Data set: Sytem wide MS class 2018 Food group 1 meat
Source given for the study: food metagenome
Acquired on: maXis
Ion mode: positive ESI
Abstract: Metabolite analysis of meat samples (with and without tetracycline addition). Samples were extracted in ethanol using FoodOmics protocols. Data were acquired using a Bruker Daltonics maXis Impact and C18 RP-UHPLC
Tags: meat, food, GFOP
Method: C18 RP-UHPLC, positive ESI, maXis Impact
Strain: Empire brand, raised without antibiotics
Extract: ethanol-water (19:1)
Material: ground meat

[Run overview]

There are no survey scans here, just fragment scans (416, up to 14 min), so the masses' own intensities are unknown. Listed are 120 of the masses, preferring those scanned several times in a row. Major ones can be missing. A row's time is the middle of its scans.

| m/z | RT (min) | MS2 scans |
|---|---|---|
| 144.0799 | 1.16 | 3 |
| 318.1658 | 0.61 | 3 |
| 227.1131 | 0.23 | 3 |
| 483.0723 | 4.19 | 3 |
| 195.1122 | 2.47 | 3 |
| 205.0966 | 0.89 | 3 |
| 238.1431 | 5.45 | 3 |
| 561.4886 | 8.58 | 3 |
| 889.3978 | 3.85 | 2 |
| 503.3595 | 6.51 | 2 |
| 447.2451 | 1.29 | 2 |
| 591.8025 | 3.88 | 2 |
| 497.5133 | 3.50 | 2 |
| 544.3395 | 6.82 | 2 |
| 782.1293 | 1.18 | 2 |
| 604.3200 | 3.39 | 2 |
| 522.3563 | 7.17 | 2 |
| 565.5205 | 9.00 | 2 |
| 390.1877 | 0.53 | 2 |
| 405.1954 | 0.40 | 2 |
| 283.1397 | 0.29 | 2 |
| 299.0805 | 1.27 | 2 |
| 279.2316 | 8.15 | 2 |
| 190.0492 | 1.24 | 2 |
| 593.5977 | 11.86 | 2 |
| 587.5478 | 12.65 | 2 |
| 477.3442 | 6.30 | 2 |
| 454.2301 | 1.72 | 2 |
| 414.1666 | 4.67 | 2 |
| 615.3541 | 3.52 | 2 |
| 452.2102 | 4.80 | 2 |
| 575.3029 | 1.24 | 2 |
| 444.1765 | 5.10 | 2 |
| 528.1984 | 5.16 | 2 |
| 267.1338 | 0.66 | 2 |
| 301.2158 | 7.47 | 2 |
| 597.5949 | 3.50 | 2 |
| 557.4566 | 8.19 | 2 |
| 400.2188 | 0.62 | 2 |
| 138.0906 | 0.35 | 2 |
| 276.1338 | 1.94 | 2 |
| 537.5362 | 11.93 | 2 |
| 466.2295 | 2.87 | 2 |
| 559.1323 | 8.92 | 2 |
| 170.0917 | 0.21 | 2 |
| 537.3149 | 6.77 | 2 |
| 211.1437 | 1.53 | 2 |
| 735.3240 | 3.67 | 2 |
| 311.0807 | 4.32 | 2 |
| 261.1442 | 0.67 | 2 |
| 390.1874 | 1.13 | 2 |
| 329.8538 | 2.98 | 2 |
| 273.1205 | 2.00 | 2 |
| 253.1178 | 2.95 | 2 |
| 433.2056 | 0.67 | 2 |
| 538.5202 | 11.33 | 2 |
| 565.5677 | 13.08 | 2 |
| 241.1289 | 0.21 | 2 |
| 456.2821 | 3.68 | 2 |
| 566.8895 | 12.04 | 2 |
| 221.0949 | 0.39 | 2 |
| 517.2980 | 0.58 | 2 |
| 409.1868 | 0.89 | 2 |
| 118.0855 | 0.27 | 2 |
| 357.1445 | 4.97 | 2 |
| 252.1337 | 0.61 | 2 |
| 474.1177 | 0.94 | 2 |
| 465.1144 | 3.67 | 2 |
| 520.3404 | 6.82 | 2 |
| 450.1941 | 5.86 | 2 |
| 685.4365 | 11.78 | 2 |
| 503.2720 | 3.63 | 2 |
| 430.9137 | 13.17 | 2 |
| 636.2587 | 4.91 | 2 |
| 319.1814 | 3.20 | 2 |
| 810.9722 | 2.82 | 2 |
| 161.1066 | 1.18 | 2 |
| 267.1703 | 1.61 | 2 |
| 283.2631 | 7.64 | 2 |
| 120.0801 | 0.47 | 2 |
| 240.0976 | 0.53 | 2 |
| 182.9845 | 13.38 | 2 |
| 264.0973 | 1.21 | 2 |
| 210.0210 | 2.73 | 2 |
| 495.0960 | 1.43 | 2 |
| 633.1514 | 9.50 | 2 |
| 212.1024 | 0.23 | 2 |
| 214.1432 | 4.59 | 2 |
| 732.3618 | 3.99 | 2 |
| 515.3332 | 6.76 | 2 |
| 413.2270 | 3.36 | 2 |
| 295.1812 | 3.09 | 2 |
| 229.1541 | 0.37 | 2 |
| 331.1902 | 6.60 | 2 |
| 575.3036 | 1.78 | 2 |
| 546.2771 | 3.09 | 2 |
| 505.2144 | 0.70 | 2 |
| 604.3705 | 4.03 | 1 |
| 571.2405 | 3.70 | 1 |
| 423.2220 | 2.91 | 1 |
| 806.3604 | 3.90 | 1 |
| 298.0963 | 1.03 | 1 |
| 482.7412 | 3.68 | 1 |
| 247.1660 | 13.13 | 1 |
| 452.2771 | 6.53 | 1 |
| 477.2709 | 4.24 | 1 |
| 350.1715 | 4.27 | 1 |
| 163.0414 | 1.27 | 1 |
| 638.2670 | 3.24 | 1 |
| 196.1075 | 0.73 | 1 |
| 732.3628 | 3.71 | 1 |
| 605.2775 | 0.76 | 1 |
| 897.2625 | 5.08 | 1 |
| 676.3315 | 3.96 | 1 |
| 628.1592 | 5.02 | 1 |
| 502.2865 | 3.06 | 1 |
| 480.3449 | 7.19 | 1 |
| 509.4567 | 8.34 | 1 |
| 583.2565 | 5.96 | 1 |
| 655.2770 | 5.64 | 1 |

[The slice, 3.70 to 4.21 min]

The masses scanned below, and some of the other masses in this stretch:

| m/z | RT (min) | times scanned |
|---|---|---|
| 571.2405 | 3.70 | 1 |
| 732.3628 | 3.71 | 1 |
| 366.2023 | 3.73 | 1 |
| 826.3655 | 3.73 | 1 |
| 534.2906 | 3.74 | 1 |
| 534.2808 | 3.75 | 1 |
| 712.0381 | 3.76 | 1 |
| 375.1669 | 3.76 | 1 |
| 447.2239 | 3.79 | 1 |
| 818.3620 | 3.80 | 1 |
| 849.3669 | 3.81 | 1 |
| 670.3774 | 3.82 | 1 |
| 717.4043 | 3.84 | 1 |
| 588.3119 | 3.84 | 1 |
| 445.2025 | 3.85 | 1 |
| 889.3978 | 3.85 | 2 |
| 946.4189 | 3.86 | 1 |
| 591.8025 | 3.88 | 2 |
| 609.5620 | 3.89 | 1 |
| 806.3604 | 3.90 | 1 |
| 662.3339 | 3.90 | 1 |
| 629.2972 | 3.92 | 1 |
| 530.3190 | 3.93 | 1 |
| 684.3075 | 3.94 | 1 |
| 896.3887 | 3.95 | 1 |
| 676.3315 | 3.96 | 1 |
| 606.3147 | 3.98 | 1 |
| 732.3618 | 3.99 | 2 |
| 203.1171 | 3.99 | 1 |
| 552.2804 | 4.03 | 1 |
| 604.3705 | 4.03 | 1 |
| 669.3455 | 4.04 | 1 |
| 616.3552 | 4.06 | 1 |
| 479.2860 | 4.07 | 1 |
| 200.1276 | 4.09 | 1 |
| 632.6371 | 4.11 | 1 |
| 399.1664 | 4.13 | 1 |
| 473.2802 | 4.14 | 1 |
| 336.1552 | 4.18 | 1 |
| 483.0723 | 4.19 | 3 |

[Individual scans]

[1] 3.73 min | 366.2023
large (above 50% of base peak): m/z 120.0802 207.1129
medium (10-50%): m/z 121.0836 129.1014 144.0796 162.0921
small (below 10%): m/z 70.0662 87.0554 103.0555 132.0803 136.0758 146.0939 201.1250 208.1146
Ion C18H28N3O5+, likely [M+H]+ of C18H27N3O5; structure open. Estimated probability 0.99.
Assigned peaks:
  207.1129 C11H15N2O2+
  162.0921 C10H12NO+
  144.0796 C10H10N+
  136.0758 C8H10NO+
  129.1014 C6H13N2O+
  120.0802 C8H10N+
  87.0554 C3H7N2O+
Chance of each structure for C18H27N3O5 [M+H]+:
  Ser-Phe-Leu, CC(C)CC(NC(=O)C(Cc1ccccc1)NC(=O)C(N)CO)C(=O)O, p=0.23
  Ser-Phe-Ile, CCC(C)C(NC(=O)C(Cc1ccccc1)NC(=O)C(N)CO)C(=O)O, p=0.15
  none of these, p=0.62

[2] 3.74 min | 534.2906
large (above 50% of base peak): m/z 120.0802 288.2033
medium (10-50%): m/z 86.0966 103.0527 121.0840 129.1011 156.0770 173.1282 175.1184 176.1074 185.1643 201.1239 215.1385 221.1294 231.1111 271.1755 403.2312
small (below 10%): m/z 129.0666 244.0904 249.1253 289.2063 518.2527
By mass alone: 86.0966 C5H12N+. Formula: undetermined. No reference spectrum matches.

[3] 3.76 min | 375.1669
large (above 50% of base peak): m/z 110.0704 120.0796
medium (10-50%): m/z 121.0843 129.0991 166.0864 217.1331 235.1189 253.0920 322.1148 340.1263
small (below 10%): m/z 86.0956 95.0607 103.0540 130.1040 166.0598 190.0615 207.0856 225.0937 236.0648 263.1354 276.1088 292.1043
Mass differences fit H2O + NH3 to 340.1263. By mass alone: 103.0540 C8H7+, 95.0607 C5H7N2+, 86.0956 C5H12N+. Formula candidates: C18H23N4O5+, score 0.10. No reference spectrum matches.

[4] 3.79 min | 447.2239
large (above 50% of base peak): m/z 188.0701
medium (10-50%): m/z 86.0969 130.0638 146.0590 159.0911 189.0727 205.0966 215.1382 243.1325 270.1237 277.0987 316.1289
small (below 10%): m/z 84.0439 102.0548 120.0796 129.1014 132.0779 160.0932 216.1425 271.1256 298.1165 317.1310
Ion C22H31N4O6+, likely [M+H]+ of C22H30N4O6; structure open. Estimated probability 0.99.
Assigned peaks:
  298.1165 C16H16N3O3+
  243.1325 C11H19N2O4+
  215.1382 C10H19N2O3+
  205.0966 C11H13N2O2+
  188.0701 C11H10NO2+
  159.0911 C10H11N2+
  146.0590 C9H8NO+
  130.0638 C9H8N+
  129.1014 C6H13N2O+
  120.0796 C8H10N+
  102.0548 C4H8NO2+
  86.0969 C5H12N+
  84.0439 C4H6NO+
Chance of each structure for C22H30N4O6 [M+H]+:
  CC(C)CC(N)C(=O)NC(CCC(=O)O)C(=O)NC(Cc1c[nH]c2ccccc12)C(=O)O, p=0.46
  Neogen, CCC(C)C(N)C(=O)NC(CCC(=O)O)C(=O)NC(Cc1c[nH]c2ccccc12)C(=O)O, p=0.15
  none of these, p=0.39

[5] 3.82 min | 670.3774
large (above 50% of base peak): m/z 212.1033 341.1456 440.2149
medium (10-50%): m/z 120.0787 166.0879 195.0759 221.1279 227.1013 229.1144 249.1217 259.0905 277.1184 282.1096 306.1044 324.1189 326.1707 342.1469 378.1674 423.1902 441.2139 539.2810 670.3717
Ion formula probably C30H52N7O10+. Estimated probability 0.69.
Assigned peaks:
  670.3717 C30H52N7O10+ (precursor)
  440.2149 C19H30N5O7+
  249.1217 C13H17N2O3+
  229.1144 C5H17N4O6+
  221.1279 C12H17N2O2+
  195.0759 C9H11N2O3+
  120.0787 C8H10N+

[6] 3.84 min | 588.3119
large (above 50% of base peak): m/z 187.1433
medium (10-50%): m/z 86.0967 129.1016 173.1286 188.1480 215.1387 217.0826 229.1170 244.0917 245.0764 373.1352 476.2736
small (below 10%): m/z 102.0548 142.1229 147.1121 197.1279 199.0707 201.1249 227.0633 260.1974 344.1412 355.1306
By mass alone: 102.0548 C4H8NO2+, 86.0967 C5H12N+. Formula: undetermined. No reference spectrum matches.

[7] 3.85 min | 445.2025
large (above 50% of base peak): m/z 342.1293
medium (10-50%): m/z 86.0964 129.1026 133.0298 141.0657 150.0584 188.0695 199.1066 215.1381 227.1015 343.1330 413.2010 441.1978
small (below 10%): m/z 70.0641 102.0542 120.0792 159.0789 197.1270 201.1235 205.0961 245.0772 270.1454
By mass alone: 102.0542 C4H8NO2+, 86.0964 C5H12N+, 70.0641 C4H8N+. Formula: undetermined. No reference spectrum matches.

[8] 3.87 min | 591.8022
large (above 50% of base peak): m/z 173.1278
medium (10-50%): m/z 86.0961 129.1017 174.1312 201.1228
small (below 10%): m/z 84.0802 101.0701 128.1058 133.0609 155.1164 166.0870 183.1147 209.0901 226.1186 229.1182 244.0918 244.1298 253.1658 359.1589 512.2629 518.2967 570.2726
By mass alone: 101.0701 C4H9N2O+, 86.0961 C5H12N+, 84.0802 C5H10N+. Formula: undetermined. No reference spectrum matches.

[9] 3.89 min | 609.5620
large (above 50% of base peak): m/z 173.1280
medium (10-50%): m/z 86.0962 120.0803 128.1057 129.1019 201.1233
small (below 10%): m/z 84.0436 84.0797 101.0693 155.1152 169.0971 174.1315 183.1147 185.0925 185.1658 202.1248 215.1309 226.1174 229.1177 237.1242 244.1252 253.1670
By mass alone: 101.0693 C4H9N2O+, 86.0962 C5H12N+, 84.0797 C5H10N+. Formula: undetermined. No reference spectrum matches.

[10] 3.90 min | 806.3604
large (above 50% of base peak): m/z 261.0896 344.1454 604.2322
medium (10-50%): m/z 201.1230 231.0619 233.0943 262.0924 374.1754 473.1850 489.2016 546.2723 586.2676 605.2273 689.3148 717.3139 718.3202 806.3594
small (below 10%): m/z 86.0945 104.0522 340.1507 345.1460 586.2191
Ion formula probably C33H56N7O14S+. Estimated probability 0.69.
Assigned peaks:
  806.3594 C33H56N7O14S+ (precursor)
  201.1230 C9H17N2O3+
  104.0522 C4H10NS+
  86.0945 C5H12N+

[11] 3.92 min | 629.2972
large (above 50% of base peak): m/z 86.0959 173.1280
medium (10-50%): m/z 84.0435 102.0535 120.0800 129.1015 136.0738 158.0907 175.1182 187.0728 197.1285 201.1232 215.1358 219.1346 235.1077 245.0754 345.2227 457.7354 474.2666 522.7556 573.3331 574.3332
By mass alone: 102.0535 C4H8NO2+, 86.0959 C5H12N+. Formula: undetermined. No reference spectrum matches.

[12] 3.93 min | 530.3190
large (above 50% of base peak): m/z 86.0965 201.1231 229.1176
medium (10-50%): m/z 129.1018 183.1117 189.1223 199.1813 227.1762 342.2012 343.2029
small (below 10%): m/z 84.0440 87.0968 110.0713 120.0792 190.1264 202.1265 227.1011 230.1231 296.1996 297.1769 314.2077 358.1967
Ion C24H44N5O8+, likely [M+H]+ of C24H43N5O8; structure open. Estimated probability 0.94. Likely class: Polypeptides.
Assigned peaks:
  314.2077 C15H28N3O4+
  229.1176 C10H17N2O4+
  227.1011 C10H15N2O4+
  201.1231 C9H17N2O3+
  199.1813 C11H23N2O+
  189.1223 C8H17N2O3+
  183.1117 C9H15N2O2+
  129.1018 C6H13N2O+
  120.0792 C8H10N+
  110.0713 C5H8N3+
  86.0965 C5H12N+
  84.0440 C4H6NO+

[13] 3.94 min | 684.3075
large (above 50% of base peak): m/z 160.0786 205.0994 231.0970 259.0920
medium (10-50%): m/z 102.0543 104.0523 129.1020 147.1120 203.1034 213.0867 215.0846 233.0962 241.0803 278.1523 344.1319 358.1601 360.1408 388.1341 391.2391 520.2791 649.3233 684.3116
By mass alone: 102.0543 C4H8NO2+. Formula: undetermined. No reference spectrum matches.

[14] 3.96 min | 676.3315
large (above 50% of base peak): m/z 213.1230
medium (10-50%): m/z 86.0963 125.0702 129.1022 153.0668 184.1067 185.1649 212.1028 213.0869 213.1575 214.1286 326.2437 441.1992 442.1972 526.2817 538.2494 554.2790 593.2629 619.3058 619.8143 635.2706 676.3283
By mass alone: 86.0963 C5H12N+. Formula: undetermined. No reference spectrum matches.

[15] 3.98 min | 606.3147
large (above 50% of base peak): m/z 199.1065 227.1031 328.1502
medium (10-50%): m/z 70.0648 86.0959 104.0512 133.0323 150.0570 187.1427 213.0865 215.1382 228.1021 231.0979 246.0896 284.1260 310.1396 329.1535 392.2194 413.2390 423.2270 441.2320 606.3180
Ion C29H44N5O9+, likely [M+H]+ of C29H43N5O9; structure open. Estimated probability 0.95. Likely class: Polypeptides.
Assigned peaks:
  284.1260 C17H18NO3+
  228.1021 C14H14NO2+
  215.1382 C10H19N2O3+
  213.0865 C9H13N2O4+
  199.1065 C9H15N2O3+
  187.1427 C9H19N2O2+
  86.0959 C5H12N+
  70.0648 C4H8N+
Chance of each structure for C29H43N5O9 [M+H]+:
  CCC(C)C(NC(=O)C(NC(=O)C(CCC(=O)O)NC(=O)C1CCCN1)C(C)O)C(=O)NC(Cc1ccccc1)C(=O)O (in silico), p=0.11
  CC(C)CC(NC(=O)C(NC(=O)C(CCC(=O)O)NC(=O)C1CCCN1)C(C)O)C(=O)NC(Cc1ccccc1)C(=O)O (in silico), p=0.05
  none of these, p=0.84

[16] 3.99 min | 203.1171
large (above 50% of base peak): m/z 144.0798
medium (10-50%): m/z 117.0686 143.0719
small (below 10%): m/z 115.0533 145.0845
C12H14N2O, seen as [M+H]+. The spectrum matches N-Acetyltryptamine, O=C(C)NCCc1c[nH]c2ccccc12 (MSI level 2).
Assigned peaks:
  144.0798 C10H10N+ (piece *CCc1c[nH]c2ccccc12)
  117.0686 C9H9+ loss of C3H6N2O
  115.0533 C9H7+ loss of C3H8N2O

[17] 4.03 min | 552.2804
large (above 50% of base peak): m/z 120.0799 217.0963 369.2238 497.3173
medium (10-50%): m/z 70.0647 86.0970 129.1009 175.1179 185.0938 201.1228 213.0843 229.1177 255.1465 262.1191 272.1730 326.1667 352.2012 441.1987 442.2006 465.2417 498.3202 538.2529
By mass alone: 86.0970 C5H12N+, 70.0647 C4H8N+. Formula: undetermined. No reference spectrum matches.

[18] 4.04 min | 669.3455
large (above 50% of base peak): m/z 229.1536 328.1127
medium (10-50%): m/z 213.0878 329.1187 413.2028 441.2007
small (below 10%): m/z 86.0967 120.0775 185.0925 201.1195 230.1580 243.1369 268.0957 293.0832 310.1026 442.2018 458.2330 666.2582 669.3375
Ion C30H49N6O11+, likely [M+H]+ of C30H48N6O11; structure open. Estimated probability 0.93.
Assigned peaks:
  669.3375 C30H49N6O11+ (precursor)
  268.0957 C16H14NO3+
  243.1369 C16H19O2+
  229.1536 C11H21N2O3+
  185.0925 C8H13N2O3+
  86.0967 C5H12N+

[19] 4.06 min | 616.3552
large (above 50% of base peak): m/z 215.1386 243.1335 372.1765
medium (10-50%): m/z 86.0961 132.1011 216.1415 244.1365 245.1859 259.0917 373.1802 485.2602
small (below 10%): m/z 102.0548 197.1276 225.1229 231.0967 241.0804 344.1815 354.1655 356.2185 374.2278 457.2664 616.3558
Ion C28H50N5O10+, likely [M+H]+ of C28H49N5O10; structure open. Estimated probability 0.93.
Assigned peaks:
  616.3558 C28H50N5O10+ (precursor)
  372.1765 C16H26N3O7+
  356.2185 C17H30N3O5+
  354.1655 C16H24N3O6+
  344.1815 C15H26N3O6+
  259.0917 C10H15N2O6+
  245.1859 C12H25N2O3+
  243.1335 C11H19N2O4+
  231.0967 C9H15N2O5+
  225.1229 C11H17N2O3+
  215.1386 C10H19N2O3+
  197.1276 C10H17N2O2+
  132.1011 C6H14NO2+
  102.0548 C4H8NO2+
  86.0961 C5H12N+

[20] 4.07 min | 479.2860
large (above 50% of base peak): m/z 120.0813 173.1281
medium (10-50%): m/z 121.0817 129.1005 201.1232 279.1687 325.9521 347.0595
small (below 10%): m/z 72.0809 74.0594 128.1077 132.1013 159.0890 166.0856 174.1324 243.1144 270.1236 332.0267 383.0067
Ion C24H39N4O6+, likely [M+H]+ of C24H38N4O6; structure open. Estimated probability 0.96.
Assigned peaks:
  279.1687 C15H23N2O3+
  243.1144 C19H15+
  201.1232 C9H17N2O3+
  173.1281 C8H17N2O2+
  166.0856 C9H12NO2+
  132.1013 C6H14NO2+
  129.1005 C6H13N2O+
  128.1077 C7H14NO+
  120.0813 C8H10N+
  74.0594 C3H8NO+
  72.0809 C4H10N+

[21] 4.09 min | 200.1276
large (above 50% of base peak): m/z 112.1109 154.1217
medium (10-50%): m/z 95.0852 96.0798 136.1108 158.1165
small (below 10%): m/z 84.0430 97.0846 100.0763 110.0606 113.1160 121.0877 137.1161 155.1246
Ion C10H18NO3+, likely [M+H]+ of C10H17NO3; structure open. Estimated probability 0.73. Likely class: Carboxylic acids and derivatives.
Assigned peaks:
  158.1165 C8H16NO2+ loss of C2H2O
  154.1217 C9H16NO+ loss of CH2O2
  136.1108 C9H14N+ loss of CH2O2 + H2O
  112.1109 C7H14N+ loss of C3H4O3
  110.0606 C6H8NO+ loss of C4H10O2
  100.0763 C5H10NO+
  96.0798 C6H10N+
  95.0852 C7H11+
  84.0430 C4H6NO+
Chance of each structure for C10H17NO3 [M+H]+:
  3-methyl-2-[[(Z)-4-oxopent-2-en-2-yl]amino]butanoic acid, CC(=O)C=C(C)NC(C(=O)O)C(C)C, p=0.45
  none of these, p=0.55

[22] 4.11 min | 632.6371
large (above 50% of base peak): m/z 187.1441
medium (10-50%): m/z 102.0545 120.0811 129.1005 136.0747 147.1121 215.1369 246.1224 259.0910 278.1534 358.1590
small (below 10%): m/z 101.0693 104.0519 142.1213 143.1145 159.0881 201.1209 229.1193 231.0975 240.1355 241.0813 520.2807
By mass alone: 102.0545 C4H8NO2+, 101.0693 C4H9N2O+. Formula: undetermined. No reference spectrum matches.

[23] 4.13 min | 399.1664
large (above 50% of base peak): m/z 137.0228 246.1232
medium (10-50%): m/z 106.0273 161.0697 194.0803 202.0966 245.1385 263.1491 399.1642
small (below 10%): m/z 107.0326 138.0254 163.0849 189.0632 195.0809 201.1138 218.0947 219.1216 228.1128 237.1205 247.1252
Ion formula probably C20H23N4O5+. Estimated probability 0.67.
Assigned peaks:
  399.1642 C20H23N4O5+ (precursor)
  263.1491 C13H19N4O2+
  246.1232 C13H16N3O2+
  228.1128 C13H14N3O+
  218.0947 C16H12N+
  202.0966 C11H12N3O+
  194.0803 C10H12NO3+
  189.0632 C10H9N2O2+
  163.0849 C9H11N2O+
  161.0697 C9H9N2O+
  137.0228 C7H5O3+
  106.0273 C6H4NO+

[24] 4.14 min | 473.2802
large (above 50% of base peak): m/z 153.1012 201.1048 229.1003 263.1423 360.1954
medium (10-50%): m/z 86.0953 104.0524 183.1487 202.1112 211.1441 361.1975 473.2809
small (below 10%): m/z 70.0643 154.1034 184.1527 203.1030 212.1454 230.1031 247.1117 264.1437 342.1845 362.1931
Ion C22H41N4O5S+, likely [M+H]+ of C22H40N4O5S; structure open. Estimated probability 0.99.
Assigned peaks:
  473.2809 C22H41N4O5S+ (precursor)
  211.1441 C11H19N2O2+
  203.1030 C8H15N2O4+
  201.1048 C9H17N2OS+
  183.1487 C10H19N2O+
  153.1012 C8H13N2O+
  104.0524 C4H10NS+
  86.0953 C5H12N+
  70.0643 C4H8N+
Chance of each structure for C22H40N4O5S [M+H]+:
  CCC(C)C(N)C(=O)N1CCCC1C(=O)NC(CCSC)C(=O)NC(CC(C)C)C(=O)O (in silico), p=0.04
  CCC(C)C(N)C(=O)N1CCCC1C(=O)NC(CCSC)C(=O)NC(C(=O)O)C(C)CC (in silico), p=0.04
  CCC(C)C(NC(=O)C(CCSC)NC(=O)C1CCCN1C(=O)C(N)CC(C)C)C(=O)O (in silico), p=0.03
  none of these, p=0.89

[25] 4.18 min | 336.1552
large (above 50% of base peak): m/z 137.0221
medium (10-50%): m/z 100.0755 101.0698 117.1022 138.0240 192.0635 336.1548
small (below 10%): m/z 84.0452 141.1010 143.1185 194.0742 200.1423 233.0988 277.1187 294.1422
By mass alone: 143.1185 C7H15N2O+, 117.1022 C5H13N2O+, 101.0698 C4H9N2O+, 84.0452 C4H6NO+. Formula candidates: C16H22N3O5+, score 0.46. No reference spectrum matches.

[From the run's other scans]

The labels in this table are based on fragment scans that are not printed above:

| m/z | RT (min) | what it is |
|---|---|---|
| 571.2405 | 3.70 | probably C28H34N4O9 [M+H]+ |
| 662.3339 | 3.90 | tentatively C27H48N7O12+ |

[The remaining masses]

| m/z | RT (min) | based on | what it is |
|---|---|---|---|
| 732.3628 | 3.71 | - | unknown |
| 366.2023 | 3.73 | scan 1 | probably C18H27N3O5 [M+H]+ |
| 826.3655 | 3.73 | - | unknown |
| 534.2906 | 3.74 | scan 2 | unknown |
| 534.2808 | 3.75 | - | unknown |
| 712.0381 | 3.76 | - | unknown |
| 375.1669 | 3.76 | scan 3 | unknown |
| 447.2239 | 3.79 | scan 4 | probably C22H30N4O6 [M+H]+ |
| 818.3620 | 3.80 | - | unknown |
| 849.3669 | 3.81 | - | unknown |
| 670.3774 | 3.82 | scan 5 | tentatively C30H52N7O10+ |
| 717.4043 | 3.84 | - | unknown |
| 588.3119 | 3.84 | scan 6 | unknown |
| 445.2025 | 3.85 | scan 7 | unknown |
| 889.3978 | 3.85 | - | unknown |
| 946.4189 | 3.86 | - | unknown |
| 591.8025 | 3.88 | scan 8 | unknown |
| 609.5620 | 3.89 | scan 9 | unknown |
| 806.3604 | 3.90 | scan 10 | tentatively C33H56N7O14S+ |
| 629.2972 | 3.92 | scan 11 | unknown |
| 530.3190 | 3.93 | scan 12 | probably C24H43N5O8 [M+H]+ |
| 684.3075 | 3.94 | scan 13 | unknown |
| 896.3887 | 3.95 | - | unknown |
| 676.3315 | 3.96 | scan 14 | unknown |
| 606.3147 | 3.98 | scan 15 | probably C29H43N5O9 [M+H]+ |
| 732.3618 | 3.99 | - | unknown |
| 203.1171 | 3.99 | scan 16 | putatively N-Acetyltryptamine, C12H14N2O [M+H]+ |
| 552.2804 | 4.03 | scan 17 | unknown |
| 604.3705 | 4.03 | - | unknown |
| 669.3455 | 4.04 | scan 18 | probably C30H48N6O11 [M+H]+ |
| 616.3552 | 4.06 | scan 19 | probably C28H49N5O10 [M+H]+ |
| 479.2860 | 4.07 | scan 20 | probably C24H38N4O6 [M+H]+ |
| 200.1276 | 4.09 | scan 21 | probably C10H17NO3 [M+H]+ |
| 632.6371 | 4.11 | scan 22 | unknown |
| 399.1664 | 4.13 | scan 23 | tentatively C20H23N4O5+ |
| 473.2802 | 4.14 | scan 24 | probably C22H40N4O5S [M+H]+ |
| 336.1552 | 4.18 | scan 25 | unknown |
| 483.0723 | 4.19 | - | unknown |